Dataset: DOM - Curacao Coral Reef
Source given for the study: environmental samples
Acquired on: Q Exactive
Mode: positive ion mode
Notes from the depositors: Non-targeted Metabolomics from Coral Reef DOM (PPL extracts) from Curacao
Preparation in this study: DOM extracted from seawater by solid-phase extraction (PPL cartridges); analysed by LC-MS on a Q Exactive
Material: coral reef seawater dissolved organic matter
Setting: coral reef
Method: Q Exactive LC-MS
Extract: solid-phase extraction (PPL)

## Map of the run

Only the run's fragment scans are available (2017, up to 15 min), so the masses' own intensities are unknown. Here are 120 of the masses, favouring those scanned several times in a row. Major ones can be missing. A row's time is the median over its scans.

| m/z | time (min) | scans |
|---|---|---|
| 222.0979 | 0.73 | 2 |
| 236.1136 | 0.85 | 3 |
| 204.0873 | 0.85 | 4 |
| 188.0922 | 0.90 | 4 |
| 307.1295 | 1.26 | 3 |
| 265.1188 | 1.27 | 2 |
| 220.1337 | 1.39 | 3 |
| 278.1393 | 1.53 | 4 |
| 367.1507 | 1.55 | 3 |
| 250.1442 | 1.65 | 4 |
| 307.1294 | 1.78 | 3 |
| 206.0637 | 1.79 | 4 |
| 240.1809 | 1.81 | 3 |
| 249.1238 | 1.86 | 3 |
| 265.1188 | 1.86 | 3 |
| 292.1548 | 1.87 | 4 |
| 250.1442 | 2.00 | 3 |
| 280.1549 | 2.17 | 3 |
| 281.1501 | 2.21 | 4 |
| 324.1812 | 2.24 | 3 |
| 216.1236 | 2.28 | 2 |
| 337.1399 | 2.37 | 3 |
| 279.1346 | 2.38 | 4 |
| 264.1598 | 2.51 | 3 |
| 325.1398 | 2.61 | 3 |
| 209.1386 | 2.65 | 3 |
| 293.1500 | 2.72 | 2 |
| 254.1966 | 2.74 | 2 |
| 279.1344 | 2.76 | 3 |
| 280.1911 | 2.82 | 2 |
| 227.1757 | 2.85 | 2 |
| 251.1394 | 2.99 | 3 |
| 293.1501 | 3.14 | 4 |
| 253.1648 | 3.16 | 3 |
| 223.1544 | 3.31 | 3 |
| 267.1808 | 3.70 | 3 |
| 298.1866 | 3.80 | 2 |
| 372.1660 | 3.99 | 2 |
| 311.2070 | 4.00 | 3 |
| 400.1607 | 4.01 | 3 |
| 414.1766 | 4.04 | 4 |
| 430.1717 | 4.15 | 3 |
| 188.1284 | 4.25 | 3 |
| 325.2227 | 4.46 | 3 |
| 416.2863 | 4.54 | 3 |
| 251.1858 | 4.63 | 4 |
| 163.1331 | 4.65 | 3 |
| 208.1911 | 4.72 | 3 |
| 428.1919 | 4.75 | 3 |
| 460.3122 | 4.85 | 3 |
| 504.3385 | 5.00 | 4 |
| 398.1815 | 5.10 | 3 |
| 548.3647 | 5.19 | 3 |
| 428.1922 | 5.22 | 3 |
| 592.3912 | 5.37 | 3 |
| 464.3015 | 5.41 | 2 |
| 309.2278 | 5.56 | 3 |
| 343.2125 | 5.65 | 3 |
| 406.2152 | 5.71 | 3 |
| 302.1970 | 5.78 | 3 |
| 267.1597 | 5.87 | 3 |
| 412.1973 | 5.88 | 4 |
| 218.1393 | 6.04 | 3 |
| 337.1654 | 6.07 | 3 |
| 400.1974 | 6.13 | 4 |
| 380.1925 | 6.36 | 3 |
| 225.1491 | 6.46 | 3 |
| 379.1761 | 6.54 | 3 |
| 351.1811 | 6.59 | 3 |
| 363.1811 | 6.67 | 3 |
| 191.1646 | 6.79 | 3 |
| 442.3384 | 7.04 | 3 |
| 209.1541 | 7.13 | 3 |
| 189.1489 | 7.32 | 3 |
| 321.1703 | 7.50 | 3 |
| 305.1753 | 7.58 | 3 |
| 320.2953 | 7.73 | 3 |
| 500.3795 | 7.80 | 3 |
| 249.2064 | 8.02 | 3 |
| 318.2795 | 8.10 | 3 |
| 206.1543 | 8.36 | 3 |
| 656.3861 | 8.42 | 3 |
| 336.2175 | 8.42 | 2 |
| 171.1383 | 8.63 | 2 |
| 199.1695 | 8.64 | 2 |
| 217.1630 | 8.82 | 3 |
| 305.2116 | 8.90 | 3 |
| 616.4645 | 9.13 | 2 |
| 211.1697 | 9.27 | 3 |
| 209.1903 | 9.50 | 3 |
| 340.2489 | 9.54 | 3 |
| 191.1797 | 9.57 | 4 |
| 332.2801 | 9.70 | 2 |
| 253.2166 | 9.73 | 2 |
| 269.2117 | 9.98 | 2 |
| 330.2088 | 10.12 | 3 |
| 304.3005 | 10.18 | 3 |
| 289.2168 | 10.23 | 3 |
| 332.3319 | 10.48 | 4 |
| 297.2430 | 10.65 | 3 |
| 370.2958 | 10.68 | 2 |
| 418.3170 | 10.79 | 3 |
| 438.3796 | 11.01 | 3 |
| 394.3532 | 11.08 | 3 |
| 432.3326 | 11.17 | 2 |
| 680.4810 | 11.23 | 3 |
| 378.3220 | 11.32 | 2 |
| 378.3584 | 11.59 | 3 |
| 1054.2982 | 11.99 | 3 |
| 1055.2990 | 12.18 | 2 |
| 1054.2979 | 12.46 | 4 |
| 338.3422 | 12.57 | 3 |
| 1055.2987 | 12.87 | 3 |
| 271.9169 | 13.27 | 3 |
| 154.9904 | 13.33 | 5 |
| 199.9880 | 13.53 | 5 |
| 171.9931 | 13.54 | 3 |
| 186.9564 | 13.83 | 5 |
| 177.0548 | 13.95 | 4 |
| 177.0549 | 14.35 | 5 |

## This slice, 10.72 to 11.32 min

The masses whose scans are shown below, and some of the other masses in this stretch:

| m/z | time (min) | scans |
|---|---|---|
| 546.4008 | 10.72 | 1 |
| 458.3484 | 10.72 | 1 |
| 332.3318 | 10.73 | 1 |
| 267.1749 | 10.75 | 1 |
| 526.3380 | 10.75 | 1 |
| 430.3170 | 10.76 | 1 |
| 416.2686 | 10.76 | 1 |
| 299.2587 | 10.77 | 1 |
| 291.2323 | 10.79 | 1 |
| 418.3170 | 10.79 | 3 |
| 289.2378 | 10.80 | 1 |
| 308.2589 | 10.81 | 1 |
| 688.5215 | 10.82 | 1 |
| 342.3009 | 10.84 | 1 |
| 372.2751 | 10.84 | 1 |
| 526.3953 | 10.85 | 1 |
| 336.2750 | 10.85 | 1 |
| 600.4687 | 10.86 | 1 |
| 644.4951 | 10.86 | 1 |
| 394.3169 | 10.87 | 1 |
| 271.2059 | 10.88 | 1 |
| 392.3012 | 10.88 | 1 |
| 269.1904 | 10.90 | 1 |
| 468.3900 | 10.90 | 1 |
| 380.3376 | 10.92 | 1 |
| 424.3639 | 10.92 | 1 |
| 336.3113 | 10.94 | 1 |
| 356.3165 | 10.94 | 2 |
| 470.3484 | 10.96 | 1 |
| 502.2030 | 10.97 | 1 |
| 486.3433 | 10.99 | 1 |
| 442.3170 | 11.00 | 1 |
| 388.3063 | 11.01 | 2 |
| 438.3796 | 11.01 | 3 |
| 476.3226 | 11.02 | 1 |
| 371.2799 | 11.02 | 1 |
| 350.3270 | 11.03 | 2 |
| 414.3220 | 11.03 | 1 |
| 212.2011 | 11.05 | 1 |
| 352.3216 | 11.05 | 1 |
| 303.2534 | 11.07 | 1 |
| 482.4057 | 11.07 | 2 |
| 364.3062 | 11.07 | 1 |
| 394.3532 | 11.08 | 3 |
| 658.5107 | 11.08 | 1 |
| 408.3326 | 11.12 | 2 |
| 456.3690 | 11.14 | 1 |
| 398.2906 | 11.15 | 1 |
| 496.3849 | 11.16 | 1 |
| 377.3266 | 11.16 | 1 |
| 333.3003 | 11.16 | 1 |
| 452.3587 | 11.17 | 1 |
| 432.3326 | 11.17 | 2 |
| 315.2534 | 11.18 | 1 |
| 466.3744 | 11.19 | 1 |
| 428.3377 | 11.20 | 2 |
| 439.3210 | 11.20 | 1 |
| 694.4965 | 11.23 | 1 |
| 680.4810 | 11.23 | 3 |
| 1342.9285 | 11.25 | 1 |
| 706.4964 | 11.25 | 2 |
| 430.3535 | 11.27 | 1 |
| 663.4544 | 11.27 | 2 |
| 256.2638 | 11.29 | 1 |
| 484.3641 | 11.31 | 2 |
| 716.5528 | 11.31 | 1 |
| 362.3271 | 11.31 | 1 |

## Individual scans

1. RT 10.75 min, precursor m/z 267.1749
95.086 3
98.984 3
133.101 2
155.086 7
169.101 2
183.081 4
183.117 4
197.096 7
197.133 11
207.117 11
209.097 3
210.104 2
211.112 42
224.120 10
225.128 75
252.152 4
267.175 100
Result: Composition C19H23O+; not identified further. Confidence 1.00.
Peak formulas, by exact mass:
  m/z 155.086 C12H11+
  m/z 183.081 C13H11O+
  m/z 183.117 C14H15+
  m/z 197.096 C14H13O+
  m/z 197.133 C15H17+
  m/z 207.117 C16H15+
  m/z 209.097 C15H13O+
  m/z 211.112 C15H15O+
  m/z 224.120 C16H16O+•
  m/z 225.128 C16H17O+
  m/z 267.175 C19H23O+ precursor

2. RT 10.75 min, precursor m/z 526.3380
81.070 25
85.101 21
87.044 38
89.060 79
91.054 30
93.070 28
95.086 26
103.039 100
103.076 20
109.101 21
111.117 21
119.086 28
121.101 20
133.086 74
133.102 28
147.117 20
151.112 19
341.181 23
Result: Composition C28H48NO8+; not identified further. Confidence 0.92.
Peak formulas, by exact mass:
  m/z 81.070 C6H9+
  m/z 85.101 C6H13+
  m/z 87.044 C4H7O2+
  m/z 91.054 C7H7+
  m/z 93.070 C7H9+
  m/z 95.086 C7H11+
  m/z 103.039 C4H7O3+
  m/z 103.076 C5H11O2+
  m/z 109.101 C8H13+
  m/z 111.117 C8H15+
  m/z 119.086 C9H11+
  m/z 121.101 C9H13+
  m/z 133.102 C10H13+
  m/z 147.117 C11H15+
  m/z 151.112 C10H15O+

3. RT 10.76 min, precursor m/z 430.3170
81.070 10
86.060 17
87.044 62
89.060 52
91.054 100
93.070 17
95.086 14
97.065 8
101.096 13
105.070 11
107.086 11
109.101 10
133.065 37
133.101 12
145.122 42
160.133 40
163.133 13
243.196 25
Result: Ion formula probably C23H44NO6+. Confidence 0.81.
Peak formulas, by exact mass:
  m/z 81.070 C6H9+
  m/z 86.060 C4H8NO+
  m/z 87.044 C4H7O2+
  m/z 91.054 C7H7+
  m/z 93.070 C7H9+
  m/z 95.086 C7H11+
  m/z 97.065 C6H9O+
  m/z 101.096 C6H13O+
  m/z 105.070 C8H9+
  m/z 107.086 C8H11+
  m/z 109.101 C8H13+
  m/z 133.065 C9H9O+
  m/z 133.101 C10H13+
  m/z 145.122 C8H17O2+
  m/z 160.133 C8H18NO2+
  m/z 163.133 C8H19O3+
  m/z 243.196 C14H27O3+

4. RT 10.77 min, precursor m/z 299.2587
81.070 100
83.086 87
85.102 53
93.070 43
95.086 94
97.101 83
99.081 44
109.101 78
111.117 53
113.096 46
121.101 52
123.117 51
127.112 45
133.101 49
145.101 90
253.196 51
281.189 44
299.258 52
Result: Composition C18H35O3+; not identified further. Confidence 1.00.
Peak formulas, by exact mass:
  m/z 81.070 C6H9+
  m/z 83.086 C6H11+
  m/z 85.102 C6H13+
  m/z 93.070 C7H9+
  m/z 95.086 C7H11+
  m/z 97.101 C7H13+
  m/z 99.081 C6H11O+
  m/z 109.101 C8H13+
  m/z 111.117 C8H15+
  m/z 113.096 C7H13O+
  m/z 121.101 C9H13+
  m/z 123.117 C9H15+
  m/z 127.112 C8H15O+
  m/z 133.101 C10H13+
  m/z 145.101 C11H13+
  m/z 299.258 C18H35O3+ precursor

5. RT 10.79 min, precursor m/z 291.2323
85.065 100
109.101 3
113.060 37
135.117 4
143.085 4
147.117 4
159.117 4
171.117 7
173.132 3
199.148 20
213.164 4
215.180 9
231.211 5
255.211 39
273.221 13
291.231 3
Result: Composition C19H31O2+; not identified further. Confidence 1.00.
Peak formulas, by exact mass:
  m/z 85.065 C5H9O+
  m/z 113.060 C6H9O2+
  m/z 215.180 C16H23+
  m/z 231.211 C17H27+
  m/z 255.211 C19H27+
  m/z 273.221 C19H29O+
  m/z 291.231 C19H31O2+ precursor

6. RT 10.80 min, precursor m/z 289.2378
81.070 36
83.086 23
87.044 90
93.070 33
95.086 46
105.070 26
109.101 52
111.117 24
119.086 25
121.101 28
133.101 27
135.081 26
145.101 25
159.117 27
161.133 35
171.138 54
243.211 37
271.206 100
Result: Ion formula probably C16H33O4+. Confidence 0.57.
Peak formulas, by exact mass:
  m/z 81.070 C6H9+
  m/z 83.086 C6H11+
  m/z 87.044 C4H7O2+
  m/z 93.070 C7H9+
  m/z 95.086 C7H11+
  m/z 105.070 C8H9+
  m/z 109.101 C8H13+
  m/z 111.117 C8H15+
  m/z 119.086 C9H11+
  m/z 121.101 C9H13+
  m/z 133.101 C10H13+
  m/z 135.081 C9H11O+
  m/z 145.101 C11H13+
  m/z 171.138 C10H19O2+

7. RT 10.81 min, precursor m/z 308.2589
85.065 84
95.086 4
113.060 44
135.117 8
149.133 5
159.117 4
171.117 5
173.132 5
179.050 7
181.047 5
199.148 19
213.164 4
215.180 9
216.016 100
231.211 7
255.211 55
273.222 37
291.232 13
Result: C19H34NO2+; most likely C19H30O2 as [M+NH4]+. No structure assigned. Confidence 0.91.
Possible structures for C19H30O2 [M+NH4]+ (probability):
  Androsterone, CC12CCC3C(CCC4CC(O)CCC43C)C1CCC2=O 11%
  3-Hydroxyandrostan-16-one, CC12CCC3C(CCC4CC(O)CCC43C)C1CC(=O)C2 11%
  not listed 78%
Peak formulas, by exact mass:
  m/z 85.065 C5H9O+
  m/z 113.060 C6H9O2+
  m/z 135.117 C10H15+
  m/z 149.133 C11H17+
  m/z 213.164 C16H21+
  m/z 215.180 C16H23+
  m/z 231.211 C17H27+
  m/z 255.211 C19H27+
  m/z 273.222 C19H29O+
  m/z 291.232 C19H31O2+

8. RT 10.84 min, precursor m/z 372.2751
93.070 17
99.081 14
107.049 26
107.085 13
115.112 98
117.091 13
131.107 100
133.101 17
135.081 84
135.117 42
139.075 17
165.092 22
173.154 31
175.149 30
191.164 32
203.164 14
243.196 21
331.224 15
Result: C20H38NO5+; most likely C20H34O5 as [M+NH4]+. No structure assigned. Confidence 0.83.
Peak formulas, by exact mass:
  m/z 93.070 C7H9+
  m/z 99.081 C6H11O+
  m/z 107.049 C7H7O+
  m/z 107.085 C8H11+
  m/z 115.112 C7H15O+
  m/z 117.091 C6H13O2+
  m/z 131.107 C7H15O2+
  m/z 133.101 C10H13+
  m/z 135.081 C9H11O+
  m/z 135.117 C10H15+
  m/z 139.075 C8H11O2+
  m/z 165.092 C10H13O2+
  m/z 173.154 C10H21O2+
  m/z 175.149 C13H19+
  m/z 191.164 C10H23O3+
  m/z 203.164 C11H23O3+
  m/z 243.196 C14H27O3+

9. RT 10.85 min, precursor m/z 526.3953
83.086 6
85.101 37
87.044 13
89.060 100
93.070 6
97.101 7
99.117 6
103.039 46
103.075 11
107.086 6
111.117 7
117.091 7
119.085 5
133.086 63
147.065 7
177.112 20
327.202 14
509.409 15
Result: C26H56NO9+; most likely C26H52O9 as [M+NH4]+. No structure assigned. Confidence 0.96.
Possible structures for C26H52O9 [M+NH4]+ (probability):
  CCCCCCCCCCCCOCCOCCOCCOCCOCCOCCOCC(=O)O 18%
  not listed 82%
Peak formulas, by exact mass:
  m/z 83.086 C6H11+
  m/z 85.101 C6H13+
  m/z 87.044 C4H7O2+
  m/z 89.060 C4H9O2+
  m/z 93.070 C7H9+
  m/z 97.101 C7H13+
  m/z 99.117 C7H15+
  m/z 103.039 C4H7O3+
  m/z 103.075 C5H11O2+
  m/z 107.086 C8H11+
  m/z 111.117 C8H15+
  m/z 117.091 C6H13O2+
  m/z 119.085 C9H11+
  m/z 133.086 C6H13O3+
  m/z 147.065 C6H11O4+
  m/z 177.112 C8H17O4+
  m/z 327.202 C14H31O8+

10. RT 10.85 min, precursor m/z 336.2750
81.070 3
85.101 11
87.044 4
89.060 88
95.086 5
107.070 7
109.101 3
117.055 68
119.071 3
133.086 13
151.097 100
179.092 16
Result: C17H38NO5+; most likely C17H34O5 as [M+NH4]+. No structure assigned. Confidence 0.97.
Peak formulas, by exact mass:
  m/z 85.101 C6H13+
  m/z 87.044 C4H7O2+
  m/z 95.086 C7H11+
  m/z 107.070 C4H11O3+
  m/z 117.055 C5H9O3+
  m/z 151.097 C6H15O4+
  m/z 179.092 C7H15O5+

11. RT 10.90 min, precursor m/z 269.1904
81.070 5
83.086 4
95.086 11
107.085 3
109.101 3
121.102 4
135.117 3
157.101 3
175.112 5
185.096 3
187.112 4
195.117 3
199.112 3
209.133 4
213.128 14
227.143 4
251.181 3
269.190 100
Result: Composition C19H25O+; not identified further. Confidence 1.00.
Peak formulas, by exact mass:
  m/z 81.070 C6H9+
  m/z 83.086 C6H11+
  m/z 95.086 C7H11+
  m/z 107.085 C8H11+
  m/z 109.101 C8H13+
  m/z 121.102 C9H13+
  m/z 135.117 C10H15+
  m/z 157.101 C12H13+
  m/z 175.112 C12H15O+
  m/z 185.096 C13H13O+
  m/z 187.112 C13H15O+
  m/z 195.117 C15H15+
  m/z 199.112 C14H15O+
  m/z 209.133 C16H17+
  m/z 213.128 C15H17O+
  m/z 227.143 C16H19O+
  m/z 269.190 C19H25O+ precursor

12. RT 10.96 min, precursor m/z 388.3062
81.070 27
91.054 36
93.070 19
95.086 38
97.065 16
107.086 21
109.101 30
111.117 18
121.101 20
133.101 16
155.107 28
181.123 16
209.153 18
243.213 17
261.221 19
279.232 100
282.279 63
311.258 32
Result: Composition C21H42NO5+; not identified further. Confidence 1.00. Class: Fatty Acyls.
Peak formulas, by exact mass:
  m/z 81.070 C6H9+
  m/z 91.054 C7H7+
  m/z 93.070 C7H9+
  m/z 95.086 C7H11+
  m/z 97.065 C6H9O+
  m/z 107.086 C8H11+
  m/z 109.101 C8H13+
  m/z 111.117 C8H15+
  m/z 121.101 C9H13+
  m/z 133.101 C10H13+
  m/z 155.107 C9H15O2+
  m/z 181.123 C11H17O2+
  m/z 261.221 C18H29O+
  m/z 279.232 C18H31O2+
  m/z 282.279 C18H36NO+
  m/z 311.258 C19H35O3+

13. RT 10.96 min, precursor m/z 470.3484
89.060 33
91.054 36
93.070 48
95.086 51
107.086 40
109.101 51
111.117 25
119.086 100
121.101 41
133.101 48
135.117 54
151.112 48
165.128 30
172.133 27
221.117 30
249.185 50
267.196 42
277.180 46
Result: Composition C26H48NO6+; not identified further. Confidence 0.98.
Peak formulas, by exact mass:
  m/z 91.054 C7H7+
  m/z 93.070 C7H9+
  m/z 95.086 C7H11+
  m/z 107.086 C8H11+
  m/z 109.101 C8H13+
  m/z 111.117 C8H15+
  m/z 119.086 C9H11+
  m/z 121.101 C9H13+
  m/z 133.101 C10H13+
  m/z 135.117 C10H15+
  m/z 151.112 C10H15O+
  m/z 165.128 C11H17O+
  m/z 172.133 C9H18NO2+
  m/z 221.117 C13H17O3+
  m/z 249.185 C16H25O2+
  m/z 267.196 C16H27O3+

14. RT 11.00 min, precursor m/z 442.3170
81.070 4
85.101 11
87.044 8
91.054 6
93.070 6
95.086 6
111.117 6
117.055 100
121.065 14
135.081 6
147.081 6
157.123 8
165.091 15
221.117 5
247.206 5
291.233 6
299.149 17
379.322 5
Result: Composition C24H44NO6+; not identified further. Confidence 1.00.
Peak formulas, by exact mass:
  m/z 81.070 C6H9+
  m/z 85.101 C6H13+
  m/z 87.044 C4H7O2+
  m/z 91.054 C7H7+
  m/z 93.070 C7H9+
  m/z 95.086 C7H11+
  m/z 111.117 C8H15+
  m/z 117.055 C5H9O3+
  m/z 121.065 C8H9O+
  m/z 135.081 C9H11O+
  m/z 147.081 C10H11O+
  m/z 157.123 C9H17O2+
  m/z 165.091 C10H13O2+
  m/z 221.117 C13H17O3+
  m/z 247.206 C17H27O+
  m/z 291.233 C19H31O2+
  m/z 299.149 C15H23O6+

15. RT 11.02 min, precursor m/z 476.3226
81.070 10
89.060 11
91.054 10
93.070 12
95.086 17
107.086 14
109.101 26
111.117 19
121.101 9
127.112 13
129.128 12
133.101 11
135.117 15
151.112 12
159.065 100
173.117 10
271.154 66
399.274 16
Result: C24H46NO8+; most likely C24H42O8 as [M+NH4]+. No structure assigned. Confidence 0.95.
Peak formulas, by exact mass:
  m/z 81.070 C6H9+
  m/z 89.060 C4H9O2+
  m/z 91.054 C7H7+
  m/z 93.070 C7H9+
  m/z 95.086 C7H11+
  m/z 107.086 C8H11+
  m/z 109.101 C8H13+
  m/z 111.117 C8H15+
  m/z 121.101 C9H13+
  m/z 127.112 C8H15O+
  m/z 129.128 C8H17O+
  m/z 133.101 C10H13+
  m/z 135.117 C10H15+
  m/z 151.112 C10H15O+
  m/z 159.065 C7H11O4+
  m/z 173.117 C9H17O3+
  m/z 271.154 C14H23O5+
  m/z 399.274 C22H39O6+

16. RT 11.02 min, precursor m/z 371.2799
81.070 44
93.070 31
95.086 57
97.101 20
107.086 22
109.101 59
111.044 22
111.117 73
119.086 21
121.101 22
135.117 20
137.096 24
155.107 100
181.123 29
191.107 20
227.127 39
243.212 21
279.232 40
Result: Ion formula probably C21H39O5+. Confidence 0.86.
Peak formulas, by exact mass:
  m/z 81.070 C6H9+
  m/z 93.070 C7H9+
  m/z 95.086 C7H11+
  m/z 97.101 C7H13+
  m/z 107.086 C8H11+
  m/z 109.101 C8H13+
  m/z 111.044 C6H7O2+
  m/z 111.117 C8H15+
  m/z 119.086 C9H11+
  m/z 121.101 C9H13+
  m/z 135.117 C10H15+
  m/z 137.096 C9H13O+
  m/z 155.107 C9H15O2+
  m/z 181.123 C11H17O2+
  m/z 191.107 C12H15O2+
  m/z 227.127 C12H19O4+
  m/z 243.212 C18H27+
  m/z 279.232 C18H31O2+

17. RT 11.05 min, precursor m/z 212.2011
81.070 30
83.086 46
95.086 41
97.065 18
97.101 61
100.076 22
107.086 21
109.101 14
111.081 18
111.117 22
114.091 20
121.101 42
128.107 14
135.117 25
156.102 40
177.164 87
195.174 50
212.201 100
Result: Composition C13H26NO+; not identified further. Confidence 0.99.
Peak formulas, by exact mass:
  m/z 81.070 C6H9+
  m/z 83.086 C6H11+
  m/z 95.086 C7H11+
  m/z 97.065 C6H9O+
  m/z 97.101 C7H13+
  m/z 100.076 C5H10NO+
  m/z 107.086 C8H11+
  m/z 109.101 C8H13+
  m/z 111.081 C7H11O+
  m/z 111.117 C8H15+
  m/z 114.091 C6H12NO+
  m/z 128.107 C7H14NO+
  m/z 135.117 C10H15+
  m/z 177.164 C13H21+
  m/z 195.174 C13H23O+
  m/z 212.201 C13H26NO+ precursor

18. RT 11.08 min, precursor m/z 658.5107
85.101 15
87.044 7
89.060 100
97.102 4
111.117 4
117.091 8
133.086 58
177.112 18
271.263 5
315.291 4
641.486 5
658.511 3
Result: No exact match. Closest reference: Polidocanol, CCCCCCCCCCCCOCCOCCOCCOCCOCCOCCOCCOCCOCCO ([M+NH4]+ 600.4681), shifted by +58.0419 (+C3H6O). Ion C33H72NO11+, neutral C33H68O11. Treat the relationship as a lead only.
Peak formulas, by exact mass:
  m/z 85.101 C6H13+
  m/z 87.044 C4H7O2+
  m/z 89.060 C4H9O2+
  m/z 97.102 C7H13+
  m/z 111.117 C8H15+
  m/z 117.091 C6H13O2+
  m/z 133.086 C6H13O3+
  m/z 177.112 C8H17O4+
  m/z 271.263 C17H35O2+
  m/z 315.291 C19H39O3+
  m/z 641.486 C33H69O11+
  m/z 658.511 C33H72NO11+ precursor

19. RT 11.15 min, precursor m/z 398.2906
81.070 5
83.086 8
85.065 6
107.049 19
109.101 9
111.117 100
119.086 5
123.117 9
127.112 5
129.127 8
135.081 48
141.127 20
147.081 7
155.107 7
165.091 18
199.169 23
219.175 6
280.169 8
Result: Ion formula probably C22H40NO5+. Confidence 0.85.
Peak formulas, by exact mass:
  m/z 81.070 C6H9+
  m/z 83.086 C6H11+
  m/z 85.065 C5H9O+
  m/z 107.049 C7H7O+
  m/z 109.101 C8H13+
  m/z 111.117 C8H15+
  m/z 119.086 C9H11+
  m/z 123.117 C9H15+
  m/z 127.112 C8H15O+
  m/z 129.127 C8H17O+
  m/z 135.081 C9H11O+
  m/z 141.127 C9H17O+
  m/z 147.081 C10H11O+
  m/z 155.107 C9H15O2+
  m/z 165.091 C10H13O2+
  m/z 199.169 C12H23O2+
  m/z 219.175 C15H23O+

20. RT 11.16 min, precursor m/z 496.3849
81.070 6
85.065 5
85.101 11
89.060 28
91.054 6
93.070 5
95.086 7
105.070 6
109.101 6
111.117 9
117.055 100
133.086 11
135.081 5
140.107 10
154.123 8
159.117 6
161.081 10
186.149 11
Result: C25H54NO8+; most likely C25H50O8 as [M+NH4]+. No structure assigned. Confidence 0.95.
Possible structures for C25H50O8 [M+NH4]+ (probability):
  CCCCCCCCCCCCOCCOCCOCCOCCOCCOCC(=O)OC 27%
  not listed 73%
Peak formulas, by exact mass:
  m/z 81.070 C6H9+
  m/z 85.065 C5H9O+
  m/z 85.101 C6H13+
  m/z 89.060 C4H9O2+
  m/z 91.054 C7H7+
  m/z 93.070 C7H9+
  m/z 95.086 C7H11+
  m/z 105.070 C8H9+
  m/z 109.101 C8H13+
  m/z 111.117 C8H15+
  m/z 117.055 C5H9O3+
  m/z 133.086 C6H13O3+
  m/z 135.081 C9H11O+
  m/z 154.123 C9H16NO+
  m/z 159.117 C12H15+
  m/z 161.081 C7H13O4+
  m/z 186.149 C10H20NO2+

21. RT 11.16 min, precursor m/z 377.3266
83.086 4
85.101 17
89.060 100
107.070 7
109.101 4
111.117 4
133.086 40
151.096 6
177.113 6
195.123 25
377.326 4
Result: [M+H]+ of C21H44O5; a weak lead is 2-[2-[2-(2-tridecoxyethoxy)ethoxy]ethoxy]ethanol, CCCCCCCCCCCCCOCCOCCOCCOCCO or something close to it. Confidence 0.62. Class: Organooxygen compounds.
Peak formulas, by exact mass:
  m/z 83.086 C6H11+
  m/z 85.101 C6H13+
  m/z 107.070 C4H11O3+
  m/z 111.117 C8H15+
  m/z 151.096 C6H15O4+
  m/z 195.123 C8H19O5+
  m/z 377.326 C21H45O5+ precursor

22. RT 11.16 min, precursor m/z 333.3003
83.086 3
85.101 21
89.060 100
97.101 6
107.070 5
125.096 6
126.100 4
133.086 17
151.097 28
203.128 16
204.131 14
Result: [M+H]+ of C19H40O4; a weak lead is 2-[2-(2-tridecoxyethoxy)ethoxy]ethanol, CCCCCCCCCCCCCOCCOCCOCCO or something close to it. Confidence 0.60. Class: Organooxygen compounds.
Peak formulas, by exact mass:
  m/z 85.101 C6H13+
  m/z 97.101 C7H13+
  m/z 107.070 C4H11O3+
  m/z 125.096 C8H13O+
  m/z 151.097 C6H15O4+

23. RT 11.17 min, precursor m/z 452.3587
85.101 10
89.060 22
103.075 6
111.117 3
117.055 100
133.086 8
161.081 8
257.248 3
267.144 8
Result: [M+NH4]+ of C23H46O7; a weak lead is CCCCCCCCCCCCOCCOCCOCCOCCOCC(=O)OC or something close to it. Confidence 0.60. Class: Carboxylic acids and derivatives.
Peak formulas, by exact mass:
  m/z 85.101 C6H13+
  m/z 89.060 C4H9O2+
  m/z 103.075 C5H11O2+
  m/z 117.055 C5H9O3+
  m/z 133.086 C6H13O3+
  m/z 161.081 C7H13O4+
  m/z 267.144 C11H23O7+

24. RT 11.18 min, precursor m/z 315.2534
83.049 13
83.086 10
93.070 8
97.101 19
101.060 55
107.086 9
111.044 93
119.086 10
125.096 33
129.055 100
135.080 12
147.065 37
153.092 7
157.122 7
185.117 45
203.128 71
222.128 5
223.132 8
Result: C18H35O4+; most likely C18H34O4 as [M+H]+. No structure assigned. Confidence 1.00. Class: Fatty Acyls.
Possible structures for C18H34O4 [M+H]+ (probability):
  Dibutyl sebacate, CCCCOC(=O)CCCCCCCCC(=O)OCCCC 16%
  1-O-butyl 6-O-octyl hexanedioate, CCCCCCCCOC(=O)CCCCC(=O)OCCCC 7%
  1-O-butyl 6-O-(2-ethylhexyl) hexanedioate, CCCCOC(=O)CCCCC(=O)OCC(CC)CCCC 4%
  not listed 73%
Peak formulas, by exact mass:
  m/z 83.049 C5H7O+
  m/z 83.086 C6H11+
  m/z 93.070 C7H9+
  m/z 97.101 C7H13+
  m/z 101.060 C5H9O2+
  m/z 107.086 C8H11+
  m/z 111.044 C6H7O2+
  m/z 119.086 C9H11+
  m/z 125.096 C8H13O+
  m/z 129.055 C6H9O3+
  m/z 135.080 C9H11O+
  m/z 147.065 C6H11O4+
  m/z 153.092 C9H13O2+
  m/z 157.122 C9H17O2+
  m/z 185.117 C10H17O3+
  m/z 203.128 C10H19O4+

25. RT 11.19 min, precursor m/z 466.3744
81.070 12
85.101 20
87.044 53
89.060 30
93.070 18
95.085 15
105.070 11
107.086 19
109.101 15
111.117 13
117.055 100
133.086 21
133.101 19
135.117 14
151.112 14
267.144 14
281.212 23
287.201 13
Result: [M+NH4]+ of C24H48O7; a weak lead is CCCCCCCCCCCCCOCCOCCOCCOCCOCC(=O)OC or something close to it. Confidence 0.51.
Possible structures for C24H48O7 [M+NH4]+ (probability):
  CCCCCCCCCCCCCOCCOCCOCCOCCOCC(=O)OC 29%
  not listed 71%
Peak formulas, by exact mass:
  m/z 81.070 C6H9+
  m/z 85.101 C6H13+
  m/z 87.044 C4H7O2+
  m/z 93.070 C7H9+
  m/z 95.085 C7H11+
  m/z 105.070 C8H9+
  m/z 107.086 C8H11+
  m/z 109.101 C8H13+
  m/z 111.117 C8H15+
  m/z 117.055 C5H9O3+
  m/z 133.101 C10H13+
  m/z 135.117 C10H15+
  m/z 151.112 C10H15O+
  m/z 267.144 C11H23O7+

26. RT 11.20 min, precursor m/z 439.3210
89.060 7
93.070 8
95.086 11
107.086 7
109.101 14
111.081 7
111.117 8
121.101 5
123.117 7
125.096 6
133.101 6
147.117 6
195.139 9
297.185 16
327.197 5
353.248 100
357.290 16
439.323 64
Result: Ion formula probably C29H43O3+. Confidence 0.65.
Peak formulas, by exact mass:
  m/z 93.070 C7H9+
  m/z 95.086 C7H11+
  m/z 107.086 C8H11+
  m/z 109.101 C8H13+
  m/z 111.081 C7H11O+
  m/z 111.117 C8H15+
  m/z 121.101 C9H13+
  m/z 123.117 C9H15+
  m/z 125.096 C8H13O+
  m/z 133.101 C10H13+
  m/z 147.117 C11H15+
  m/z 195.139 C12H19O2+
  m/z 297.185 C20H25O2+
  m/z 353.248 C24H33O2+
  m/z 439.323 C29H43O3+ precursor

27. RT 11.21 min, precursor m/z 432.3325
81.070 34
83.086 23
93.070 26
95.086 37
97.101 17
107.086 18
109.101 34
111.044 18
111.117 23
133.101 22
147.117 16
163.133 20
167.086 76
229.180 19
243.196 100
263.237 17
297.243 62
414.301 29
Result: C23H46NO6+; most likely C23H42O6 as [M+NH4]+. No structure assigned. Confidence 0.85.
Peak formulas, by exact mass:
  m/z 81.070 C6H9+
  m/z 83.086 C6H11+
  m/z 93.070 C7H9+
  m/z 95.086 C7H11+
  m/z 97.101 C7H13+
  m/z 107.086 C8H11+
  m/z 109.101 C8H13+
  m/z 111.044 C6H7O2+
  m/z 111.117 C8H15+
  m/z 133.101 C10H13+
  m/z 147.117 C11H15+
  m/z 163.133 C8H19O3+
  m/z 167.086 C13H11+
  m/z 229.180 C13H25O3+
  m/z 243.196 C14H27O3+
  m/z 297.243 C18H33O3+

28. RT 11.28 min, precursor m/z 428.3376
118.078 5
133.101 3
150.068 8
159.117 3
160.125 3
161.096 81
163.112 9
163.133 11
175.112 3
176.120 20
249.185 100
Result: C24H46NO5+; most likely C24H42O5 as [M+NH4]+. No structure assigned. This scan alone may not settle the call. Confidence 0.86.
Peak formulas, by exact mass:
  m/z 161.096 C11H13O+
  m/z 163.112 C11H15O+
  m/z 163.133 C8H19O3+
  m/z 176.120 C12H16O+•

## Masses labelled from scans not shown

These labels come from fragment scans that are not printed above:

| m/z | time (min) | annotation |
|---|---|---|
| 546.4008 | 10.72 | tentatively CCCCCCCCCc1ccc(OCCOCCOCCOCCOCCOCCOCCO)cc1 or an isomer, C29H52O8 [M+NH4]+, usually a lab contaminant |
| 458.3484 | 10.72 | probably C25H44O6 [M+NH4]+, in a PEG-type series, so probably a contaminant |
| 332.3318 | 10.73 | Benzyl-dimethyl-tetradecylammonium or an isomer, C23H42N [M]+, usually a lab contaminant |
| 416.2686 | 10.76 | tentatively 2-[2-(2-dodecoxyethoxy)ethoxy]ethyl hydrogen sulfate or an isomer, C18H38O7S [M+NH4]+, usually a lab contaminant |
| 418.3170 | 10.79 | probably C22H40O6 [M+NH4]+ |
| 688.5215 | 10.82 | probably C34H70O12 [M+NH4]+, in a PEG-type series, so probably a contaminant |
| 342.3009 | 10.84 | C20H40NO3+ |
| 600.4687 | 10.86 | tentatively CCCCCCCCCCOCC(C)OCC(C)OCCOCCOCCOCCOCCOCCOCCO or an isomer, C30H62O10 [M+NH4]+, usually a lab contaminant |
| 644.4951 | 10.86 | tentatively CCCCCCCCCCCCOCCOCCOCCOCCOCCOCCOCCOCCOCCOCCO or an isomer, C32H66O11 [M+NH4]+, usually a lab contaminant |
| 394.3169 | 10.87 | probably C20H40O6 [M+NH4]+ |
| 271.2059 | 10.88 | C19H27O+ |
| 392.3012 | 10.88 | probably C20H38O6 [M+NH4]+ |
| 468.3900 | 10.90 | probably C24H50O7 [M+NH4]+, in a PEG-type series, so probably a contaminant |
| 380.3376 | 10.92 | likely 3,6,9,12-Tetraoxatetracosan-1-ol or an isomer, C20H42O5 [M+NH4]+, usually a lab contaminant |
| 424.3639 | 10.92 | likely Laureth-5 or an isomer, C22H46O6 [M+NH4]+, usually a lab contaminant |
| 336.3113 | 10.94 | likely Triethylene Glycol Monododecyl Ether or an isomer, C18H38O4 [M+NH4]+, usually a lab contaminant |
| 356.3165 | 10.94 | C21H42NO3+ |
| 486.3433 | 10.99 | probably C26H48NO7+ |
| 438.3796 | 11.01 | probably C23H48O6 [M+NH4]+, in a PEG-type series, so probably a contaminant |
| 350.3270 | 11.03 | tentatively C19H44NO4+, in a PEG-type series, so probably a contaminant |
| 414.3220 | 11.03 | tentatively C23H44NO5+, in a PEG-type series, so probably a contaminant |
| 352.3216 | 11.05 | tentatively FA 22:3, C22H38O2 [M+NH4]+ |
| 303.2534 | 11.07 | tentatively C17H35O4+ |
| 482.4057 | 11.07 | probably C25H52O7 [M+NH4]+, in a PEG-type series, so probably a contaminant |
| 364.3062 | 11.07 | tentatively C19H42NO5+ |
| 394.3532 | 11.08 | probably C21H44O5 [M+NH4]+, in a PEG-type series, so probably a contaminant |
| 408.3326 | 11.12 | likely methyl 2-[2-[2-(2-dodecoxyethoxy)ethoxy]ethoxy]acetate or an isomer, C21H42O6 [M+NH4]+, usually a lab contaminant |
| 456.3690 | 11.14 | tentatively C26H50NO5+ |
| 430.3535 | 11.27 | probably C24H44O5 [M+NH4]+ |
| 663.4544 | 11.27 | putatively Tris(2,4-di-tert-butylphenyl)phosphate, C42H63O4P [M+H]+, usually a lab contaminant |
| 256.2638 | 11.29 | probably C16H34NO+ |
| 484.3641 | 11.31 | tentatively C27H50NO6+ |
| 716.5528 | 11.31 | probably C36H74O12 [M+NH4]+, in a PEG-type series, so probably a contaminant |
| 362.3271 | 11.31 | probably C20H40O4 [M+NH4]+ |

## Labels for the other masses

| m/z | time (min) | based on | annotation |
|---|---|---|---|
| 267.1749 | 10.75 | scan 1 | C19H23O+ |
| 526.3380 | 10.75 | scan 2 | C28H48NO8+ |
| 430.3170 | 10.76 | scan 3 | tentatively C23H44NO6+ |
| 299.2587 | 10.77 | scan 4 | C18H35O3+ |
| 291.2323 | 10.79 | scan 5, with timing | probably [M+H]+ of the molecule that gives 308.2589 (C19H30O2) |
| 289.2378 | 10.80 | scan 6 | tentatively C16H33O4+ |
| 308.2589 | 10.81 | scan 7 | probably C19H30O2 [M+NH4]+ |
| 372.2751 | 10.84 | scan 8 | probably C20H34O5 [M+NH4]+ |
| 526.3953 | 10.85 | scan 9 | probably C26H52O9 [M+NH4]+ |
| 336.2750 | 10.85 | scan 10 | probably C17H34O5 [M+NH4]+ |
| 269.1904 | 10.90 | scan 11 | C19H25O+ |
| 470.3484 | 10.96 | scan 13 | C26H48NO6+ |
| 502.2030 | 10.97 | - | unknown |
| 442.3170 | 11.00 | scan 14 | C24H44NO6+ |
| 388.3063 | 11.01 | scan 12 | C21H42NO5+ |
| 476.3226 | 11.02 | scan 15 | probably C24H42O8 [M+NH4]+ |
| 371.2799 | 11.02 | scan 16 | tentatively C21H39O5+ |
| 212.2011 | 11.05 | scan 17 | C13H26NO+ |
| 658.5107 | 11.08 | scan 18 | probably C33H68O11 [M+NH4]+ |
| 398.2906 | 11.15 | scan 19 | tentatively C22H40NO5+ |
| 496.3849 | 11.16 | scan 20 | probably C25H50O8 [M+NH4]+ |
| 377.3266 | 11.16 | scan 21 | tentatively 2-[2-[2-(2-tridecoxyethoxy)ethoxy]ethoxy]ethanol or an isomer, C21H44O5 [M+H]+, usually a lab contaminant |
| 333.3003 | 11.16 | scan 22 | tentatively 2-[2-(2-tridecoxyethoxy)ethoxy]ethanol or an isomer, C19H40O4 [M+H]+, usually a lab contaminant |
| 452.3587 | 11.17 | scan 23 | tentatively CCCCCCCCCCCCOCCOCCOCCOCCOCC(=O)OC or an isomer, C23H46O7 [M+NH4]+, usually a lab contaminant |
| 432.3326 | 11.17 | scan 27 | probably C23H42O6 [M+NH4]+ |
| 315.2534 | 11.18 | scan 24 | probably C18H34O4 [M+H]+ |
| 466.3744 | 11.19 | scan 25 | tentatively CCCCCCCCCCCCCOCCOCCOCCOCCOCC(=O)OC or an isomer, C24H48O7 [M+NH4]+, usually a lab contaminant |
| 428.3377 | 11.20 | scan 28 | probably C24H42O5 [M+NH4]+ |
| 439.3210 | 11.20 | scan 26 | tentatively C29H43O3+ |
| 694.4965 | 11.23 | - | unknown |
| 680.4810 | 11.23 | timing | probably [M+NH4]+ of the molecule that gives 663.4544 (putatively Tris(2,4-di-tert-butylphenyl)phosphate), usually a lab contaminant |
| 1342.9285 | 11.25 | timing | probably [2M+NH4]+ of the molecule that gives 663.4544 (putatively Tris(2,4-di-tert-butylphenyl)phosphate), usually a lab contaminant |
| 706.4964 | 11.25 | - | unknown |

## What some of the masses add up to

- At 10.81 min, 2 masses probably come from one molecule, C19H30O2: 308.2589 [M+NH4]+ and 291.2323 [M+H]+.
- At 11.27 min, 3 masses probably come from one molecule, putatively Tris(2,4-di-tert-butylphenyl)phosphate (C42H63O4P), usually a lab contaminant: 663.4544 [M+H]+, 680.4810 [M+NH4]+ and 1342.9285 [2M+NH4]+.